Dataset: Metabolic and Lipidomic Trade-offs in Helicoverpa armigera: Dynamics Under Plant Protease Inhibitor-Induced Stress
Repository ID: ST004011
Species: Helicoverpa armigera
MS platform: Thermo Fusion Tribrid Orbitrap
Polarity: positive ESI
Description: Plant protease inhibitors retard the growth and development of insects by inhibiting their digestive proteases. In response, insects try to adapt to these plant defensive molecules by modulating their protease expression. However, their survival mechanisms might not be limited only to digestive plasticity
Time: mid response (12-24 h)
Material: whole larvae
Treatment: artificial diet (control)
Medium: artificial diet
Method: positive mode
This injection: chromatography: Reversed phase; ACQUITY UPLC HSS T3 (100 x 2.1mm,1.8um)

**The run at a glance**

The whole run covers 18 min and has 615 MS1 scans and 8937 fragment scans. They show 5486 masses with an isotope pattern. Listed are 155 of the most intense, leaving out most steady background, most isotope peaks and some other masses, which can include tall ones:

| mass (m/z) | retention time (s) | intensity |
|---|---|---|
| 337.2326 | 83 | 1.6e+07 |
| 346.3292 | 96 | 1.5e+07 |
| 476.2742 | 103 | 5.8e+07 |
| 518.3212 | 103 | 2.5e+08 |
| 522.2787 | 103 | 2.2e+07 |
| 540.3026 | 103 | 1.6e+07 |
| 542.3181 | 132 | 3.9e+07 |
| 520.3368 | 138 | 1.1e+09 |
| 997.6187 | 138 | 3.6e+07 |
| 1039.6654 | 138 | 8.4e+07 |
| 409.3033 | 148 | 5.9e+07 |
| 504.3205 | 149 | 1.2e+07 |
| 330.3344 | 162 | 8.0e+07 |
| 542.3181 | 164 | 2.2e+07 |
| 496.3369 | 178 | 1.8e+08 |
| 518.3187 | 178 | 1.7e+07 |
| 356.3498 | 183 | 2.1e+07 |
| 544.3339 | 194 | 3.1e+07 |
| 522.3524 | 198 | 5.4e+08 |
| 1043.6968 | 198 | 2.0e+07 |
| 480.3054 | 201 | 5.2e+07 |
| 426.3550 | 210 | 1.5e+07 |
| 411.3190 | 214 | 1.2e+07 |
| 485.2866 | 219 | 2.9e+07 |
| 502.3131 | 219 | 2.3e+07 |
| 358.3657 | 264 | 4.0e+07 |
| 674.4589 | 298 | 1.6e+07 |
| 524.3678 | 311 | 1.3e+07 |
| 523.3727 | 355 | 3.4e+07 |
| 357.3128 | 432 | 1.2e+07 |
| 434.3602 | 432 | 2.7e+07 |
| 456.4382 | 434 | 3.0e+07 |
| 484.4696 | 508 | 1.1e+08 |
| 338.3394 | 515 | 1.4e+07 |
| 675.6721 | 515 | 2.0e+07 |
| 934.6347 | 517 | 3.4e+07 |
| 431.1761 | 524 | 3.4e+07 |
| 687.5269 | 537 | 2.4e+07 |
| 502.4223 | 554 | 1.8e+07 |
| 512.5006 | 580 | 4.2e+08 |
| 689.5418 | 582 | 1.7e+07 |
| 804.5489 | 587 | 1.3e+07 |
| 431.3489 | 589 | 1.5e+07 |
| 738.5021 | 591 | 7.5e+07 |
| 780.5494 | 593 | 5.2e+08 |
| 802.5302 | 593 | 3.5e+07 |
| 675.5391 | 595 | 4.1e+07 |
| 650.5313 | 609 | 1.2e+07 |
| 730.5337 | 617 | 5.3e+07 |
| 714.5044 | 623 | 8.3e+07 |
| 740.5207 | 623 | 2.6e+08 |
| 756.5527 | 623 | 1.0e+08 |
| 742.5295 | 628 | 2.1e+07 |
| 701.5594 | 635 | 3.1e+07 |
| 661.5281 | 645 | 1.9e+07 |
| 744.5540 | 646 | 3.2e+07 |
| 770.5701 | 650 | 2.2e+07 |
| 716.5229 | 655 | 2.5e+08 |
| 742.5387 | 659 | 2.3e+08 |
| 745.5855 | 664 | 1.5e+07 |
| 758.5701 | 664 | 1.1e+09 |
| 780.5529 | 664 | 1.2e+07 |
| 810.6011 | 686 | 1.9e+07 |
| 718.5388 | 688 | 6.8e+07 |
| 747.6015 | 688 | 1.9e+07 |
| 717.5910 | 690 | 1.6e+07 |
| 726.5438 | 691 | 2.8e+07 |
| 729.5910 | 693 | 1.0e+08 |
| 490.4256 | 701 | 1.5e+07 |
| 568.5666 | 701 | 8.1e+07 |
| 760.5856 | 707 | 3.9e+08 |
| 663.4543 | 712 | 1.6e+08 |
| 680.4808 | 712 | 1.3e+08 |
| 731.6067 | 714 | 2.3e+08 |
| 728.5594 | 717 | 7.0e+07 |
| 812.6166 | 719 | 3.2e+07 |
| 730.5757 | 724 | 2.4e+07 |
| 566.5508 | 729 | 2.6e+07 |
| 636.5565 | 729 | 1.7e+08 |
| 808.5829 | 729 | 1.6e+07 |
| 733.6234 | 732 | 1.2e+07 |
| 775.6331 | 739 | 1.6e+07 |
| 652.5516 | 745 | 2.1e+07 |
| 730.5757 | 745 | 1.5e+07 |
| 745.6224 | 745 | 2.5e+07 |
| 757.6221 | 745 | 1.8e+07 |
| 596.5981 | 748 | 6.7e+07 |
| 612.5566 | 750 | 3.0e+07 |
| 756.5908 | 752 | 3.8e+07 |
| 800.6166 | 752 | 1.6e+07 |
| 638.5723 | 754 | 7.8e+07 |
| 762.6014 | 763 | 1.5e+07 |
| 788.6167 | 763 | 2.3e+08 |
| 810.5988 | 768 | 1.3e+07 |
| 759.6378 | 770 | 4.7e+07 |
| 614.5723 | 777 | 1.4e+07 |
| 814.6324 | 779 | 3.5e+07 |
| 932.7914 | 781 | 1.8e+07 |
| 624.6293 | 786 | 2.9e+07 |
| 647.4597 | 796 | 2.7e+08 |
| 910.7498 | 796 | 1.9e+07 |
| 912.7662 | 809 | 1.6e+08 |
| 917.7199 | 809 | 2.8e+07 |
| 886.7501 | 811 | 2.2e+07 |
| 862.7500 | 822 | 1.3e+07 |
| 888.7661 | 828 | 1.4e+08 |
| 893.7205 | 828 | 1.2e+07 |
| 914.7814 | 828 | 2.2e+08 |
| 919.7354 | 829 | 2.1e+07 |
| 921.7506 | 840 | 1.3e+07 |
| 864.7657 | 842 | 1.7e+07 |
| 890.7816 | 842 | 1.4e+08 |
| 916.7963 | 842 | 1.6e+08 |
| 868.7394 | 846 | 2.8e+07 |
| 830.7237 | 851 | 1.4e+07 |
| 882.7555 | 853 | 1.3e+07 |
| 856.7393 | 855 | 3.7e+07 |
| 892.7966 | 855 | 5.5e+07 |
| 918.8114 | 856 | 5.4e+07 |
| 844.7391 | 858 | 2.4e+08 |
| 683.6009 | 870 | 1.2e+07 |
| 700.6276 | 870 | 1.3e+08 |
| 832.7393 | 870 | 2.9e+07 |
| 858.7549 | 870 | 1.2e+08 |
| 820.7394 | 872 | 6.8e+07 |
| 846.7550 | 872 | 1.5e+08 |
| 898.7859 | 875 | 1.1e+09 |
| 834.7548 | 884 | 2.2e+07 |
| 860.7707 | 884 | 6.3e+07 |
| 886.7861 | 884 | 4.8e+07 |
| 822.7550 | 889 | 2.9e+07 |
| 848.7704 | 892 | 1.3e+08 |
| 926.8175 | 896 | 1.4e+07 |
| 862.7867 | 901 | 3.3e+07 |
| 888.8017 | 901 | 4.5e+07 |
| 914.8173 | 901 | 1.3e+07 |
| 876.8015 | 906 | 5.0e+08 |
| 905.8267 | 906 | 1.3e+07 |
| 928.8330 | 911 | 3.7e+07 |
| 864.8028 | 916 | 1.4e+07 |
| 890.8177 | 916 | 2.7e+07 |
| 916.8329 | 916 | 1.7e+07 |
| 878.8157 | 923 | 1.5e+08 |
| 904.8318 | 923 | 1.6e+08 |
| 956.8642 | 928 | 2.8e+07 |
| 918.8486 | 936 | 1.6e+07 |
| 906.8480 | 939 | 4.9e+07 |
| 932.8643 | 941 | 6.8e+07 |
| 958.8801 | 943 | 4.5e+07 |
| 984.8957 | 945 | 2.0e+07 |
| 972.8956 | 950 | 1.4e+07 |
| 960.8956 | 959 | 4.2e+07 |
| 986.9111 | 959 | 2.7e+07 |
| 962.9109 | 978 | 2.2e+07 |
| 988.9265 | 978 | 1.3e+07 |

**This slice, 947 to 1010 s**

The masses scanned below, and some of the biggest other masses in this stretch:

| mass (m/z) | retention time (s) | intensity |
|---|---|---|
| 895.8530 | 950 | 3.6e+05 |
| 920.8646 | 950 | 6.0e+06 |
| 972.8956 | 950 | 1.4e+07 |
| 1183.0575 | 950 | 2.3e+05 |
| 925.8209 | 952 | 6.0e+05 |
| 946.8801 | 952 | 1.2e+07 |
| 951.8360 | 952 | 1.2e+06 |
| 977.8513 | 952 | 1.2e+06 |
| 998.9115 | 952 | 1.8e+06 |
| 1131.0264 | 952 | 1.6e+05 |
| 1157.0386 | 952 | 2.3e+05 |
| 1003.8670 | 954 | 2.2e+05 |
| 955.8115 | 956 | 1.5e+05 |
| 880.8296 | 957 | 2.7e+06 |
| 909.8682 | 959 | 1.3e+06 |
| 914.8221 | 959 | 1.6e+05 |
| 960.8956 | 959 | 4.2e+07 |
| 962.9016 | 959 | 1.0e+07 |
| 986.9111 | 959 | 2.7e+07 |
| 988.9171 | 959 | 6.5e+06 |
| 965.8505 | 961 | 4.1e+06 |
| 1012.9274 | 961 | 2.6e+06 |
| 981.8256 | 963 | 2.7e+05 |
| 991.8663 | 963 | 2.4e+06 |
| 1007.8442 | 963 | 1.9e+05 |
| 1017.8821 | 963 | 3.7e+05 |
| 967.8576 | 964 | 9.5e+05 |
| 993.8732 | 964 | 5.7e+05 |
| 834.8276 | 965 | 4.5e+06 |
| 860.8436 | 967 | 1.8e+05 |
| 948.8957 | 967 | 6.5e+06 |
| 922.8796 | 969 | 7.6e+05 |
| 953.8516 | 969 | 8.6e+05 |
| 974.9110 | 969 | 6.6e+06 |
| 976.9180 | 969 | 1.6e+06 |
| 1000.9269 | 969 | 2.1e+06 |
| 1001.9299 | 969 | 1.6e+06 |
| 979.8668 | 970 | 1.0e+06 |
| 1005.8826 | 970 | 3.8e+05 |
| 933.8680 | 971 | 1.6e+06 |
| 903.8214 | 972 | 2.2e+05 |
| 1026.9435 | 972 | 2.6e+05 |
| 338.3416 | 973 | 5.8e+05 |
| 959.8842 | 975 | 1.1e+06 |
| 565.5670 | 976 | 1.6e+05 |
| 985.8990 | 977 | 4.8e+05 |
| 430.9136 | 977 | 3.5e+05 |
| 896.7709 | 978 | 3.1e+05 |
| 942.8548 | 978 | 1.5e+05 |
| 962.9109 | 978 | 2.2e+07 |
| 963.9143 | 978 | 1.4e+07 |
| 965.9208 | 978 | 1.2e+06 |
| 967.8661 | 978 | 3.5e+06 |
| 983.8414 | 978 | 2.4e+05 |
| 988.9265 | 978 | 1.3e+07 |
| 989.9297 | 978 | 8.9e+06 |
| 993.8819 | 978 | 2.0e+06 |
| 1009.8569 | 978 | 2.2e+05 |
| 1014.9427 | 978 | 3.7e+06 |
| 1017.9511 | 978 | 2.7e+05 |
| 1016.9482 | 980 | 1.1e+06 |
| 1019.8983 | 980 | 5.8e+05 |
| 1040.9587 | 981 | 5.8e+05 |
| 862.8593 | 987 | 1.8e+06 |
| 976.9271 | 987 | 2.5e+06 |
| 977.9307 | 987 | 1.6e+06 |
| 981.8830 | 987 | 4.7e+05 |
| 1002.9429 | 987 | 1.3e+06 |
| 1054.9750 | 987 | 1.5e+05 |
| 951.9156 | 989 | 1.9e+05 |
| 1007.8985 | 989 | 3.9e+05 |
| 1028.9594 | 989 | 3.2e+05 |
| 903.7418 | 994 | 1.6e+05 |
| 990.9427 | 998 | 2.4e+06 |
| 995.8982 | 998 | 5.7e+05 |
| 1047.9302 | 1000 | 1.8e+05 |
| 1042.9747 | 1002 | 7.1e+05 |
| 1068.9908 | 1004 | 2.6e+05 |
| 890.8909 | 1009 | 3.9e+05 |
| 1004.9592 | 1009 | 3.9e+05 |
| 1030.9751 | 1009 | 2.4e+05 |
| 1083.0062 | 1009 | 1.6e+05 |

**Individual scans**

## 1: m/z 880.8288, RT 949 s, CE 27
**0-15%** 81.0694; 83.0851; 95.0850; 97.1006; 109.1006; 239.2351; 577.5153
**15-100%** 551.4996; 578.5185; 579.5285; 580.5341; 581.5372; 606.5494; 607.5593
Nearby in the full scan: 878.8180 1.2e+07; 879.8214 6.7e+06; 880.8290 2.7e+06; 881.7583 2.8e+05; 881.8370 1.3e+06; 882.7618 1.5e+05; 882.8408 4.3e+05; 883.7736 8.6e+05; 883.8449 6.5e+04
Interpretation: Precursor ion composition C55H110NO6+; no structure assigned.
Peak formulas, by exact mass: 81.0694: C6H9+; 83.0851: C6H11+; 95.0850: C7H11+; 97.1006: C7H13+; 109.1006: C8H13+; 239.2351: C16H31O+; 551.4996: C35H67O4+; 579.5285: C37H71O4+; 607.5593: C39H75O4+

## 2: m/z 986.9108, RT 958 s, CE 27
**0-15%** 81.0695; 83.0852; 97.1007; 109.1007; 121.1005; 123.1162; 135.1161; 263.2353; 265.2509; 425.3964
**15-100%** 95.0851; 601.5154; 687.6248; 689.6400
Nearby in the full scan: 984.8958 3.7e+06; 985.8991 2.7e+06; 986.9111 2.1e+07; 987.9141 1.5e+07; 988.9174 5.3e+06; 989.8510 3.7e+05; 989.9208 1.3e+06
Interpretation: Lipid: TG 60:3 (C63H116O6, [M+NH4]+).
Peak formulas, by exact mass: 81.0695: C6H9+; 83.0852: C6H11+; 95.0851: C7H11+; 97.1007: C7H13+; 109.1007: C8H13+; 121.1005: C9H13+; 123.1162: C9H15+; 135.1161: C10H15+; 263.2353: C18H31O+; 265.2509: C18H33O+; 425.3964: C27H53O3+; 601.5154: C39H69O4+; 687.6248: C45H83O4+; 689.6400: C45H85O4+

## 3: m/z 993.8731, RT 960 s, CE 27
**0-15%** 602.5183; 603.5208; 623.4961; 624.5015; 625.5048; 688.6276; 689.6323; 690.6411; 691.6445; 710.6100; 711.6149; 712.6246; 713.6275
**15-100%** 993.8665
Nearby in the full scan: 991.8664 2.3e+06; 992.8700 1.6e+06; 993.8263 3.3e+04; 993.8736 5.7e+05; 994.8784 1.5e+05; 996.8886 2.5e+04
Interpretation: Best ion formula, uncertain: C63H116NaO6+. The selected precursor is its M+2 isotope peak.

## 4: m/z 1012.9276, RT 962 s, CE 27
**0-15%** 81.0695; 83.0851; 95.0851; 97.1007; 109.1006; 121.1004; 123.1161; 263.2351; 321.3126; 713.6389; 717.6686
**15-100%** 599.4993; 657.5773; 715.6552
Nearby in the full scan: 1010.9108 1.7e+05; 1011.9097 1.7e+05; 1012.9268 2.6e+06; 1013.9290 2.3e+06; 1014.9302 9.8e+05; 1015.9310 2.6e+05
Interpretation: triacylglycerol; TG 62:4; C65H118O6; [M+NH4]+. Sum composition; the individual chains are not resolved.
Peak formulas, by exact mass: 81.0695: C6H9+; 83.0851: C6H11+; 95.0851: C7H11+; 97.1007: C7H13+; 109.1006: C8H13+; 121.1004: C9H13+; 123.1161: C9H15+; 263.2351: C18H31O+; 321.3126: C22H41O+; 599.4993: C39H67O4+; 657.5773: C43H77O4+; 713.6389: C47H85O4+; 715.6552: C47H87O4+; 717.6686: C47H89O4+

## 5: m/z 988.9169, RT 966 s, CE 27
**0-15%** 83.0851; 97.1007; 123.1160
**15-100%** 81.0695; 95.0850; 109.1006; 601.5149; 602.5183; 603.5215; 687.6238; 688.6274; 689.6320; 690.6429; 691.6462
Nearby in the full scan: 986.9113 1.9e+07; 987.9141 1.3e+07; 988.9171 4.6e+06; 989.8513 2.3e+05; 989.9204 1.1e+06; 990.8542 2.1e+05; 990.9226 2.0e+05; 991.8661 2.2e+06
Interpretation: Best ion formula, uncertain: C63H120NO6+. The selected precursor is its M+2 isotope peak. Confidence 0.86.

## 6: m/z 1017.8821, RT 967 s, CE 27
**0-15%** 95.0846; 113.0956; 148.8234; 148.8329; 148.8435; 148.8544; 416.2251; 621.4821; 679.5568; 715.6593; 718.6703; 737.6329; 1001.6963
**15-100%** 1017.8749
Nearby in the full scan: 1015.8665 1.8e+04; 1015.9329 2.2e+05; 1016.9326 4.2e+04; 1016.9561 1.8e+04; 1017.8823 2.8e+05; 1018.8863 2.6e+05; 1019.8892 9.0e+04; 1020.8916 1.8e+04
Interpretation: Appears at about the same time as scan 4, and together they fit one molecule, C65H118O6, as [M+NH4]+ there and [M+Na]+ here. That would make the ion C65H118NaO6+.

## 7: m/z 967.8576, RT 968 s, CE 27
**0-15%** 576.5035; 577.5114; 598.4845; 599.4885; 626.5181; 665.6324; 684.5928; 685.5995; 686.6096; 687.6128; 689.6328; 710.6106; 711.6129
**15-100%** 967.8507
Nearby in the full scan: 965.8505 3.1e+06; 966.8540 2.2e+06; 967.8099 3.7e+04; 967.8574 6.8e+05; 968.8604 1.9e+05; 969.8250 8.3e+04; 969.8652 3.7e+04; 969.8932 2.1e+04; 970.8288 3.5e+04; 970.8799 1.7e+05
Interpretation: Best ion formula, uncertain: C61H114NaO6+. The selected precursor is its M+2 isotope peak.

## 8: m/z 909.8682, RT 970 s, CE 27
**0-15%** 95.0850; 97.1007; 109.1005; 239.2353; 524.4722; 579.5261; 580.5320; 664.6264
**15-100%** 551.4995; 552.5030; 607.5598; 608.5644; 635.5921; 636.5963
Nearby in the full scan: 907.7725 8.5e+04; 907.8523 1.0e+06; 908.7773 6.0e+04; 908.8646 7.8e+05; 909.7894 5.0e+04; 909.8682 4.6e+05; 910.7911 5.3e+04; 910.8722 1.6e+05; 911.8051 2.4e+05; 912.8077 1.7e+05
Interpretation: The ion is C57H114NO6+. The selected precursor is its M+1 isotope peak.

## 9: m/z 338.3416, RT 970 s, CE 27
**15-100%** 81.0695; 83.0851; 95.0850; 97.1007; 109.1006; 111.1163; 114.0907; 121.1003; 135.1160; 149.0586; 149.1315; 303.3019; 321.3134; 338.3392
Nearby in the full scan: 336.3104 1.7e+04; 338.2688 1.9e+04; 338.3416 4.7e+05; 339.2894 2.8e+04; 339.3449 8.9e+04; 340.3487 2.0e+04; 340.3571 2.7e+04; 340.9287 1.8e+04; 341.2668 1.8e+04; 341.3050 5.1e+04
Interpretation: Ion C22H44NO+, likely [M+H]+ of C22H43NO; structure open. Confidence 0.97.
Peak formulas, by exact mass: 81.0695: C6H9+; 83.0851: C6H11+; 95.0850: C7H11+; 97.1007: C7H13+; 109.1006: C8H13+; 111.1163: C8H15+; 114.0907: C6H12NO+; 121.1003: C9H13+; 135.1160: C10H15+; 149.1315: C11H17+; 303.3019: C22H39+ loss of H2O + NH3; 321.3134: C22H41O+ loss of NH3; 338.3392: C22H44NO+ precursor

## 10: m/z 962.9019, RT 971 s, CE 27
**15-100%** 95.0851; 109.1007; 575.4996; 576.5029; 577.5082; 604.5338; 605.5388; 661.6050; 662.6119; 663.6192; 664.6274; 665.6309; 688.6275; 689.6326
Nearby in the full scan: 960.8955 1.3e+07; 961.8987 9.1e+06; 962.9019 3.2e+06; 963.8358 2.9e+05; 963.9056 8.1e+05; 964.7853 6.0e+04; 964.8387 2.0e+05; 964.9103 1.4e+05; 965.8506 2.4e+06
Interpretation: Best ion formula, uncertain: C61H118NO6+. The selected precursor is its M+2 isotope peak. Confidence 0.87.

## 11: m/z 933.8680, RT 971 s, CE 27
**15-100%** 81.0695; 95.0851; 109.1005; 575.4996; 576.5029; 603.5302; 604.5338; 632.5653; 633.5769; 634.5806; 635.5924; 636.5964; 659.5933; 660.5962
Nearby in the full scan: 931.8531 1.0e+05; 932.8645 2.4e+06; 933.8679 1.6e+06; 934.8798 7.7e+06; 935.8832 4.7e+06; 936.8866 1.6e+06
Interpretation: The ion is C59H114NO6+. The selected precursor is its M+1 isotope peak.

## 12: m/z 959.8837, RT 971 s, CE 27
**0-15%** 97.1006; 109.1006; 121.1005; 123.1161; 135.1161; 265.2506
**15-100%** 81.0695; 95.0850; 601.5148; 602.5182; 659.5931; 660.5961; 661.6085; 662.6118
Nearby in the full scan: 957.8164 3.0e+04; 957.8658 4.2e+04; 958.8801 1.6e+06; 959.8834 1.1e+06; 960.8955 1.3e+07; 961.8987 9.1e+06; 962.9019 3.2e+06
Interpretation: The ion is C61H116NO6+. The selected precursor is its M+1 isotope peak.

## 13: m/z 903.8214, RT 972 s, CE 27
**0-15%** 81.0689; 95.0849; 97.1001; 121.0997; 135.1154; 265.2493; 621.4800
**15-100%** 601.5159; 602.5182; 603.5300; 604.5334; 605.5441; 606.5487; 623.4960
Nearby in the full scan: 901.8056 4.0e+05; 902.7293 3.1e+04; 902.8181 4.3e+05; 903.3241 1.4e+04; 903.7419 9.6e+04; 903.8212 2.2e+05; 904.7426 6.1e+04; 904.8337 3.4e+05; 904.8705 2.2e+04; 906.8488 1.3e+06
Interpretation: The ion is C57H108NO6+. The selected precursor is its M+1 isotope peak.

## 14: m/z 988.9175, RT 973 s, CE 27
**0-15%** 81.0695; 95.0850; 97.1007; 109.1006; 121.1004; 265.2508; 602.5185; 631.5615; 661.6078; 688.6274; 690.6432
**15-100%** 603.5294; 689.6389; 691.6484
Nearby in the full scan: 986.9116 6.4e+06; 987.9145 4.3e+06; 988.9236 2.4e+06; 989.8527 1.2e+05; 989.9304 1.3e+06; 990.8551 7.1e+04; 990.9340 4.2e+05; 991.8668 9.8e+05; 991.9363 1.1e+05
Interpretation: Best ion formula, uncertain: C63H120NO6+.

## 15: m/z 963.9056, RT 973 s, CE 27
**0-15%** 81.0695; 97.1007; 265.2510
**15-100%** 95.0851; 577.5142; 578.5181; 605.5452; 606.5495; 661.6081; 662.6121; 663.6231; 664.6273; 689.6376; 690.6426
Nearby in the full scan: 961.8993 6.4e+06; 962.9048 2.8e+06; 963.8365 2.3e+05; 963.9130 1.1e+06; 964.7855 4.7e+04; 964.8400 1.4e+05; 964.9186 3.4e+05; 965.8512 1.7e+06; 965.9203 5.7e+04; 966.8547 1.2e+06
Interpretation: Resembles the [M+NH4]+ spectrum of TG 56:1 (m/z 934.8797); the precursor differs by +CH3N. 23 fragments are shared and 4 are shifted. Likely C60H115NO6, observed as [M+NH4]+. The scaffold is a hypothesis.
Peak formulas, by exact mass: 95.0851: C7H11+; 97.1007: C7H13+; 265.2510: C18H33O+

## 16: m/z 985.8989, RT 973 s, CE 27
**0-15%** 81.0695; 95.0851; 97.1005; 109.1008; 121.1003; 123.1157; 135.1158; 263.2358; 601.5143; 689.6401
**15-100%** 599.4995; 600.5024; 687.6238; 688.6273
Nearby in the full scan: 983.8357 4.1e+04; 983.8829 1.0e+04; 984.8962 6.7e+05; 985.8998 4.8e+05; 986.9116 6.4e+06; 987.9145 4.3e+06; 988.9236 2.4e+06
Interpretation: Best ion formula, uncertain: C63H118NO6+.

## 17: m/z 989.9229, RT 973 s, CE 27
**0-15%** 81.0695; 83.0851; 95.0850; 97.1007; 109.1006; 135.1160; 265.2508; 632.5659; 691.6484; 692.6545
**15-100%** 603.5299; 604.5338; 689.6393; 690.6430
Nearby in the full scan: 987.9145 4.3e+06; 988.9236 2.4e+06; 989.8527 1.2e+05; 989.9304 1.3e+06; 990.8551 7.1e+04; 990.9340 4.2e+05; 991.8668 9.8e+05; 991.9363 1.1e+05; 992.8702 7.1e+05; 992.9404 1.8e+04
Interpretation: Best ion formula, uncertain: C63H122NO6+.

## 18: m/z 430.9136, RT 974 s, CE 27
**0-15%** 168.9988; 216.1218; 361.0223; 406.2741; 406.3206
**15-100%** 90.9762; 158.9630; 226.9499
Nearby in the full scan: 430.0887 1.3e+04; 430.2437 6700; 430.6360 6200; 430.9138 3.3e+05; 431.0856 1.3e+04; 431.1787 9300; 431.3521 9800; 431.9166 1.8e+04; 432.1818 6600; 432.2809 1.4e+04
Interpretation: Reads as salt cluster ion. Confidence 0.80.

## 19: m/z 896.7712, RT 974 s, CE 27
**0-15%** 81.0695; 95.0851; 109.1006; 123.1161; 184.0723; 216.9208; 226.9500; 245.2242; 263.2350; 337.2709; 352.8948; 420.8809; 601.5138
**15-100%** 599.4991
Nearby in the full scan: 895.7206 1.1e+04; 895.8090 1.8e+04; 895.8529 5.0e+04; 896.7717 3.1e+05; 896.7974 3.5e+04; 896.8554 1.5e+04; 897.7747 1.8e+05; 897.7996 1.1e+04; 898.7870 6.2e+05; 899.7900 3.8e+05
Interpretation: Best ion formula, uncertain: C57H102NO6+.
Peak formulas, by exact mass: 81.0695: C6H9+; 95.0851: C7H11+; 109.1006: C8H13+; 123.1161: C9H15+; 245.2242: C18H29+; 263.2350: C18H31O+; 337.2709: C21H37O3+; 599.4991: C39H67O4+

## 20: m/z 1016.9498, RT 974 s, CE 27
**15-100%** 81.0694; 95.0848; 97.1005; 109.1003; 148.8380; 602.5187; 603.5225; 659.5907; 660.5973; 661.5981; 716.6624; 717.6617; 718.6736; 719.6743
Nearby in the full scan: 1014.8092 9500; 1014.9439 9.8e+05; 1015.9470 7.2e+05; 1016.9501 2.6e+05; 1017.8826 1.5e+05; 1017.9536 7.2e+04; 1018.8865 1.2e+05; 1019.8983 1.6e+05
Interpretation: The ion is C65H124NO6+. Confidence 0.93. Class: Glycerolipids. The selected precursor is its M+2 isotope peak.

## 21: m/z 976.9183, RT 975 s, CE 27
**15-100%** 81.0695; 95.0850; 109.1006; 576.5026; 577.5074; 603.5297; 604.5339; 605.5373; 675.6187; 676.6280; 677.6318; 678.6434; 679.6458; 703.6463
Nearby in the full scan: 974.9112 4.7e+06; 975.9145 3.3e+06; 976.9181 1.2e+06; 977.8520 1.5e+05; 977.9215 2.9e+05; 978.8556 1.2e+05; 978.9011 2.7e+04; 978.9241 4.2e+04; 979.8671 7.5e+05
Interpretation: The ion is C62H122NO6+. A better scan would help confirm this. Confidence 0.93.
Peak formulas, by exact mass: 81.0695: C6H9+; 95.0850: C7H11+; 109.1006: C8H13+; 577.5074: C36H67NO4+•; 605.5373: C38H71NO4+•; 703.6463: C45H85NO4+•

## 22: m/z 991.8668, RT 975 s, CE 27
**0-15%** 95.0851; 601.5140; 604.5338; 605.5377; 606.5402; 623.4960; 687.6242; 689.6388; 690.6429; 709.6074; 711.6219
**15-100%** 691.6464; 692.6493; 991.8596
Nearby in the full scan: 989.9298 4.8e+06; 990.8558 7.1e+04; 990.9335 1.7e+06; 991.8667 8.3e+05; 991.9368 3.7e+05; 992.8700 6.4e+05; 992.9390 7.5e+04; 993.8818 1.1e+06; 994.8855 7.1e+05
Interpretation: This mass peaks at the same time as that of scan 2, and together they fit one molecule, C63H116O6, as [M+NH4]+ there and [M+Na]+ here. The ion is then C63H116NaO6+.

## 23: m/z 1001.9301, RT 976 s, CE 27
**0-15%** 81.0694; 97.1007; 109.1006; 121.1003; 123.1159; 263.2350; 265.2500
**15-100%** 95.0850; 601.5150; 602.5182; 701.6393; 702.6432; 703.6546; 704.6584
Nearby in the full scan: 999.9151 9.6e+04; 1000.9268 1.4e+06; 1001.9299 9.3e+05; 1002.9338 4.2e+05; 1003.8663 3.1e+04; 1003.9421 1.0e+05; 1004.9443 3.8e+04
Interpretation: By mass alone: 123.1159 C9H15+, 121.1003 C9H13+, 109.1006 C8H13+, 97.1007 C7H13+, 95.0850 C7H11+, 81.0694 C6H9+.

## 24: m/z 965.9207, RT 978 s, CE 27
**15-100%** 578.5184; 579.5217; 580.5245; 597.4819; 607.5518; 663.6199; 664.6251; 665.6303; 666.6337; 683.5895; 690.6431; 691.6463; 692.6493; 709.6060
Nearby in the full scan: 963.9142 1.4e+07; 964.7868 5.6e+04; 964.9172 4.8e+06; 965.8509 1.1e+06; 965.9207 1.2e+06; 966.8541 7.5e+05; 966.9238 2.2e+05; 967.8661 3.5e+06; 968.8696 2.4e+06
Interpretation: The ion is C60H121N2O6+. Another ion of the same compound would help confirm this. Confidence 0.97.
Peak formulas, by exact mass: 663.6199: C43H83O4+; 664.6251: C42H82NO4+; 666.6337: C42H84NO4+; 683.5895: C40H79N2O6+; 692.6493: C44H86NO4+

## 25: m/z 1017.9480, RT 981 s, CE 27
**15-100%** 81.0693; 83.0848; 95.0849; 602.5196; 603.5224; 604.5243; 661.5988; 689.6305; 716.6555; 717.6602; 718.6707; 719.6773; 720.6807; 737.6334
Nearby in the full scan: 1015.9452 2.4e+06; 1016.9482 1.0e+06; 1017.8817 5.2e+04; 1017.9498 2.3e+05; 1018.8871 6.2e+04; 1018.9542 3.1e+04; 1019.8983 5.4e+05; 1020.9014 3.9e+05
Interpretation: The ion is C64H125N2O6+. Another ion of the same compound would help confirm this. Confidence 0.95.
Peak formulas, by exact mass: 81.0693: C6H9+; 83.0848: C6H11+; 95.0849: C7H11+; 603.5224: C38H69NO4+•; 604.5243: C38H70NO4+; 661.5988: C42H79NO4+•; 689.6305: C44H83NO4+•; 716.6555: C46H86NO4+; 717.6602: C46H87NO4+•; 718.6707: C46H88NO4+; 720.6807: C46H90NO4+; 737.6334: C44H85N2O6+

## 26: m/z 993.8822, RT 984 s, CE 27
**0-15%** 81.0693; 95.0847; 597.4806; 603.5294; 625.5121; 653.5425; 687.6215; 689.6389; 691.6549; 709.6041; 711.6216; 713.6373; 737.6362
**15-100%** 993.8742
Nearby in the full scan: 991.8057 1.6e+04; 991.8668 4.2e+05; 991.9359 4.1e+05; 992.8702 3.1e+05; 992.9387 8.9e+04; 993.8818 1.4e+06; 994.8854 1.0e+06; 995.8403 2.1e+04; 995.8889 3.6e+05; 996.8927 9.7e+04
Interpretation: Best ion formula, uncertain: C63H118NaO6+.
Peak formulas, by exact mass: 81.0693: C6H9+; 95.0847: C7H11+; 597.4806: C37H66NaO4+; 625.5121: C39H70NaO4+; 653.5425: C41H74NaO4+; 709.6041: C45H82NaO4+; 737.6362: C47H86NaO4+; 993.8742: C63H118NaO6+ precursor

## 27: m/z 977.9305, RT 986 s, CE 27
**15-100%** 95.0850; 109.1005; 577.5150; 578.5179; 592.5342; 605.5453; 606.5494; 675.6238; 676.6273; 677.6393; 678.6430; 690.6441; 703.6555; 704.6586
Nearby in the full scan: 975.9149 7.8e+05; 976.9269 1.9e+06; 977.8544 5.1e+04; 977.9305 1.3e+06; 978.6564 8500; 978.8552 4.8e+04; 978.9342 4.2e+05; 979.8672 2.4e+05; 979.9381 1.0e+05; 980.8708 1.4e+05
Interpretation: The ion is C61H121N2O6+. Another ion of the same compound would help confirm this. Confidence 0.92.
Peak formulas, by exact mass: 95.0850: C7H11+; 109.1005: C8H13+; 677.6393: C44H85O4+

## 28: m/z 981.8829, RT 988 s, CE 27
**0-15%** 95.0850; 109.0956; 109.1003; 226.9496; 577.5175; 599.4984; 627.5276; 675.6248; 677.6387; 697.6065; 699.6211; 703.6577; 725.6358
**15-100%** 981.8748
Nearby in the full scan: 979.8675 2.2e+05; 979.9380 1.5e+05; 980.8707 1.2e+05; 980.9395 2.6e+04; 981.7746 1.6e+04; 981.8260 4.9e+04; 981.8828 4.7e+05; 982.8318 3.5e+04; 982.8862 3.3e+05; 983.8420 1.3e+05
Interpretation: Best ion formula, uncertain: C62H118NaO6+.
Peak formulas, by exact mass: 95.0850: C7H11+; 109.1003: C8H13+; 599.4984: C37H68NaO4+; 627.5276: C39H72NaO4+; 697.6065: C44H82NaO4+; 725.6358: C46H86NaO4+; 981.8748: C62H118NaO6+ precursor

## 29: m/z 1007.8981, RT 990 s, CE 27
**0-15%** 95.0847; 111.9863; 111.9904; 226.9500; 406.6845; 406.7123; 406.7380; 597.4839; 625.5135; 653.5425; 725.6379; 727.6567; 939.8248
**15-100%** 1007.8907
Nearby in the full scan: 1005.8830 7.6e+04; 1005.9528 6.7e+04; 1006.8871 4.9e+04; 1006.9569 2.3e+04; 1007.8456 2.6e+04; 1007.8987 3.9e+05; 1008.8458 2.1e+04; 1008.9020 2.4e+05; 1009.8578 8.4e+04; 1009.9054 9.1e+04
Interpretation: Best ion formula, uncertain: C64H120NaO6+.
Peak formulas, by exact mass: 95.0847: C7H11+; 597.4839: C37H66NaO4+; 625.5135: C39H70NaO4+; 653.5425: C41H74NaO4+; 939.8248: C59H112NaO6+ loss of C5H8; 1007.8907: C64H120NaO6+ precursor

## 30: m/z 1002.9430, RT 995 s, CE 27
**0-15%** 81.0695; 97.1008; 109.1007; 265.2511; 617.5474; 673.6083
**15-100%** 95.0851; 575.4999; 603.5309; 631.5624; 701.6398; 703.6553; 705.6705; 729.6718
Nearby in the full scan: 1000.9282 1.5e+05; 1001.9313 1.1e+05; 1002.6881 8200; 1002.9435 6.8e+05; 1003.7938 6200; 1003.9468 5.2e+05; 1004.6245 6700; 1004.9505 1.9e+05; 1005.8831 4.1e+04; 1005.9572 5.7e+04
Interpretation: Level 3: TG 61:2 | C64H120O6 | [M+NH4]+.
Peak formulas, by exact mass: 81.0695: C6H9+; 95.0851: C7H11+; 97.1008: C7H13+; 109.1007: C8H13+; 265.2511: C18H33O+; 575.4999: C37H67O4+; 603.5309: C39H71O4+; 617.5474: C40H73O4+; 631.5624: C41H75O4+; 673.6083: C44H81O4+; 701.6398: C46H85O4+; 703.6553: C46H87O4+; 705.6705: C46H89O4+; 729.6718: C48H89O4+

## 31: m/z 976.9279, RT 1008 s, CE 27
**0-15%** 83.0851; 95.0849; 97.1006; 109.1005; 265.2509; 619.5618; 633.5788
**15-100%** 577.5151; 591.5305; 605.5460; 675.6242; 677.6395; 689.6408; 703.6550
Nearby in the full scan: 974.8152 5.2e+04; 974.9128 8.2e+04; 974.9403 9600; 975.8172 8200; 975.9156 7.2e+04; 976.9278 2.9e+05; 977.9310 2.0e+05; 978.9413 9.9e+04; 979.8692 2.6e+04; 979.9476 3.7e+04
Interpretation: triacylglycerol; TG 59:1; C62H118O6; [M+NH4]+.
Peak formulas, by exact mass: 83.0851: C6H11+; 95.0849: C7H11+; 97.1006: C7H13+; 109.1005: C8H13+; 265.2509: C18H33O+; 577.5151: C37H69O4+; 591.5305: C38H71O4+; 605.5460: C39H73O4+; 619.5618: C40H75O4+; 633.5788: C41H77O4+; 675.6242: C44H83O4+; 677.6395: C44H85O4+; 689.6408: C45H85O4+; 703.6550: C46H87O4+

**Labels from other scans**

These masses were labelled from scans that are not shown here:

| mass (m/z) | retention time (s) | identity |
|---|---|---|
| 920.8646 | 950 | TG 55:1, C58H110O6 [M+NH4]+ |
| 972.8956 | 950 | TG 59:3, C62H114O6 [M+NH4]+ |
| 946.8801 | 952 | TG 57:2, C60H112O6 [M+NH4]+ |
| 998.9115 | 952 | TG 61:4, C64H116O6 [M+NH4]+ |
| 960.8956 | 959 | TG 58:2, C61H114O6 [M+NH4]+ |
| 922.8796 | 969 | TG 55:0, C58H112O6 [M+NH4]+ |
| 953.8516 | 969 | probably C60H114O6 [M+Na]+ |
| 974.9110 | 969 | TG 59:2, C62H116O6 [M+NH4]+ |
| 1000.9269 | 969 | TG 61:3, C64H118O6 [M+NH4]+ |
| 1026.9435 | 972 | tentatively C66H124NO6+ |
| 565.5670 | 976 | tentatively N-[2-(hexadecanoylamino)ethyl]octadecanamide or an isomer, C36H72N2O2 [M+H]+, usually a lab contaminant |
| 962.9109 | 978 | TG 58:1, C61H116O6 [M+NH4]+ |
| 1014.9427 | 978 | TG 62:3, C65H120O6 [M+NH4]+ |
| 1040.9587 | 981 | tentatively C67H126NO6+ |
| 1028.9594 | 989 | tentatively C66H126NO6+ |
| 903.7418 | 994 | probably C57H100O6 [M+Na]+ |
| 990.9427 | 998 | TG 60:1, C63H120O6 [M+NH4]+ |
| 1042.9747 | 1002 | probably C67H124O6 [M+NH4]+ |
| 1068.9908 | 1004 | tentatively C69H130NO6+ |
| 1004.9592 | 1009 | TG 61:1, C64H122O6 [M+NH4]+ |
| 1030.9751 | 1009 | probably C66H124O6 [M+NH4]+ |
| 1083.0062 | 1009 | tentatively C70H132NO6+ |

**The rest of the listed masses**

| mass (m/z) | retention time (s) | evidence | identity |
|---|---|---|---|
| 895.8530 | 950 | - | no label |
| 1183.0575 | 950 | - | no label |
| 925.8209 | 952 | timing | probably [M+Na]+ of the molecule that gives 920.8646 (TG 55:1) |
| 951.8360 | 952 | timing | probably [M+Na]+ of the molecule that gives 946.8801 (TG 57:2) |
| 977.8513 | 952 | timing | probably [M+Na]+ of the molecule that gives 972.8956 (TG 59:3) |
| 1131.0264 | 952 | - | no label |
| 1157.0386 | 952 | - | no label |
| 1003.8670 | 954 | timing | probably [M+Na]+ of the molecule that gives 998.9115 (TG 61:4) |
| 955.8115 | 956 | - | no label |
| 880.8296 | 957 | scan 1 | C55H110NO6+ |
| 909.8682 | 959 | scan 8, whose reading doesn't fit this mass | no label |
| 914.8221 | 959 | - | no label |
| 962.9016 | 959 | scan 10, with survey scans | probably an isotope peak of 960.8956 |
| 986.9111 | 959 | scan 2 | TG 60:3, C63H116O6 [M+NH4]+ |
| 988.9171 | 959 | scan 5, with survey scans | probably an isotope peak of 986.9111 |
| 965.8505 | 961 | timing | probably [M+Na]+ of the molecule that gives 960.8956 (TG 58:2) |
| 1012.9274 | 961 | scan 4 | TG 62:4, C65H118O6 [M+NH4]+ |
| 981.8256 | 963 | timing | probably [M+K]+ of the molecule that gives 960.8956 (TG 58:2) |
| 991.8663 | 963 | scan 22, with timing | probably [M+Na]+ of the molecule that gives 986.9111 (TG 60:3) |
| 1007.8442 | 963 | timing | probably [M+K]+ of the molecule that gives 986.9111 (TG 60:3) |
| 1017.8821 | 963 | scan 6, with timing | probably [M+Na]+ of the molecule that gives 1012.9274 (TG 62:4) |
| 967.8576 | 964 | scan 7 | perhaps an isotope peak of C61H114NaO6+ |
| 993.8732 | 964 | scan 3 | perhaps an isotope peak of C63H116NaO6+ |
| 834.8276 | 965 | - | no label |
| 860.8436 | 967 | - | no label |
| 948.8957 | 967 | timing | probably [M+NH4]+ of the molecule that gives 953.8516 (C60H114O6) |
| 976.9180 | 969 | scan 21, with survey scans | probably an isotope peak of 974.9110, and not the ion that its scan alone suggests |
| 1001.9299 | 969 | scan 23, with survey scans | probably an isotope peak of 1000.9269 |
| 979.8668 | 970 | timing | probably [M+Na]+ of the molecule that gives 974.9110 (TG 59:2) |
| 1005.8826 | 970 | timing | probably [M+Na]+ of the molecule that gives 1000.9269 (TG 61:3) |
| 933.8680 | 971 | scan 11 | perhaps an isotope peak of C59H114NO6+ |
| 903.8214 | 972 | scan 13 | perhaps an isotope peak of C57H108NO6+ |
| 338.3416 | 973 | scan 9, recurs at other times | probably C22H43NO [M+H]+ (perhaps background, or a peak's tail) |
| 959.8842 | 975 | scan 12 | perhaps an isotope peak of C61H116NO6+ |
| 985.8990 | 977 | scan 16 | perhaps an isotope peak of C63H118NO6+ |
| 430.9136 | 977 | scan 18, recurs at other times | probably a salt cluster ion (perhaps background, or a peak's tail) |
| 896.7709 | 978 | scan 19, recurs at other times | tentatively C57H102NO6+ (perhaps background, or a peak's tail) |
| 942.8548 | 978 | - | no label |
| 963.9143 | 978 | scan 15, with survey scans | probably an isotope peak of 962.9109, and not the ion that its scan alone suggests |
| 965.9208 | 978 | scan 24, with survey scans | probably an isotope peak of 962.9109, and not the ion that its scan alone suggests |
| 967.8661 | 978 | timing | probably [M+Na]+ of the molecule that gives 962.9109 (TG 58:1) |
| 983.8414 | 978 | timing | probably [M+K]+ of the molecule that gives 962.9109 (TG 58:1) |
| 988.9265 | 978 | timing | probably [M+NH4]+ of the molecule that gives 993.8819 (tentatively C63H118O6) |
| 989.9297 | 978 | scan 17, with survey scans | probably an isotope peak of 988.9265 |
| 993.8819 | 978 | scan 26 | tentatively C63H118NaO6+, which with 988.9265 and 1009.8569 fits [M+Na]+ of C63H118O6 |
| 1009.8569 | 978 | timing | probably [M+K]+ of the molecule that gives 993.8819 (tentatively C63H118O6) |
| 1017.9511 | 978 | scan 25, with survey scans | probably an isotope peak of 1014.9427, and not the ion that its scan alone suggests |
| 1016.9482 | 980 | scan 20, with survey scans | probably an isotope peak of 1014.9427 |
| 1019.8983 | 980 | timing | probably [M+Na]+ of the molecule that gives 1014.9427 (TG 62:3) |
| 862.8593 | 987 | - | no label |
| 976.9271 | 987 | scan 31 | TG 59:1, C62H118O6 [M+NH4]+ |
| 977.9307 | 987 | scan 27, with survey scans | probably an isotope peak of 976.9271, and not the ion that its scan alone suggests |
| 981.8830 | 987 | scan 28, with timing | probably [M+Na]+ of the molecule that gives 976.9271 (TG 59:1) |
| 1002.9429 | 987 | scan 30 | TG 61:2, C64H120O6 [M+NH4]+ |
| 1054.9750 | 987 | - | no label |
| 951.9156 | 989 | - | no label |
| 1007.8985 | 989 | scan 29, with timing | probably [M+Na]+ of the molecule that gives 1002.9429 (TG 61:2) |
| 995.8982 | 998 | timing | probably [M+Na]+ of the molecule that gives 990.9427 (TG 60:1) |
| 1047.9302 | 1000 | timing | probably [M+Na]+ of the molecule that gives 1042.9747 (C67H124O6) |
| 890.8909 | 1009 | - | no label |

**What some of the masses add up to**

- At 950 s, 2 masses probably come from one molecule, TG 59:3 (C62H114O6): 972.8956 [M+NH4]+ and 977.8513 [M+Na]+.
- At 950 s, 2 masses probably come from one molecule, TG 55:1 (C58H110O6): 920.8646 [M+NH4]+ and 925.8209 [M+Na]+.
- At 952 s, 2 masses probably come from one molecule, TG 57:2 (C60H112O6): 946.8801 [M+NH4]+ and 951.8360 [M+Na]+.
- At 952 s, 2 masses probably come from one molecule, TG 61:4 (C64H116O6): 998.9115 [M+NH4]+ and 1003.8670 [M+Na]+.
- At 959 s, 3 masses probably come from one molecule, TG 60:3 (C63H116O6): 986.9111 [M+NH4]+, 991.8663 [M+Na]+ and 1007.8442 [M+K]+.
- At 959 s, 3 masses probably come from one molecule, TG 58:2 (C61H114O6): 960.8956 [M+NH4]+, 965.8505 [M+Na]+ and 981.8256 [M+K]+.
- At 961 s, 2 masses probably come from one molecule, TG 62:4 (C65H118O6): 1012.9274 [M+NH4]+ and 1017.8821 [M+Na]+.
- At 969 s, 2 masses probably come from one molecule, TG 59:2 (C62H116O6): 974.9110 [M+NH4]+ and 979.8668 [M+Na]+.
- At 969 s, 2 masses probably come from one molecule, TG 61:3 (C64H118O6): 1000.9269 [M+NH4]+ and 1005.8826 [M+Na]+.
- At 969 s, 2 masses probably come from one molecule, C60H114O6: 953.8516 [M+Na]+ and 948.8957 [M+NH4]+.
- At 978 s, 3 masses probably come from one molecule, TG 58:1 (C61H116O6): 962.9109 [M+NH4]+, 967.8661 [M+Na]+ and 983.8414 [M+K]+.
- At 978 s, 2 masses probably come from one molecule, TG 62:3 (C65H120O6): 1014.9427 [M+NH4]+ and 1019.8983 [M+Na]+.
- At 978 s, 3 masses probably come from one molecule, C63H118O6: 993.8819 [M+Na]+, 988.9265 [M+NH4]+ and 1009.8569 [M+K]+.
- At 987 s, 2 masses probably come from one molecule, TG 59:1 (C62H118O6): 976.9271 [M+NH4]+ and 981.8830 [M+Na]+.
- At 987 s, 2 masses probably come from one molecule, TG 61:2 (C64H120O6): 1002.9429 [M+NH4]+ and 1007.8985 [M+Na]+.
- At 998 s, 2 masses probably come from one molecule, TG 60:1 (C63H120O6): 990.9427 [M+NH4]+ and 995.8982 [M+Na]+.
- At 1002 s, 2 masses probably come from one molecule, C67H124O6: 1042.9747 [M+NH4]+ and 1047.9302 [M+Na]+.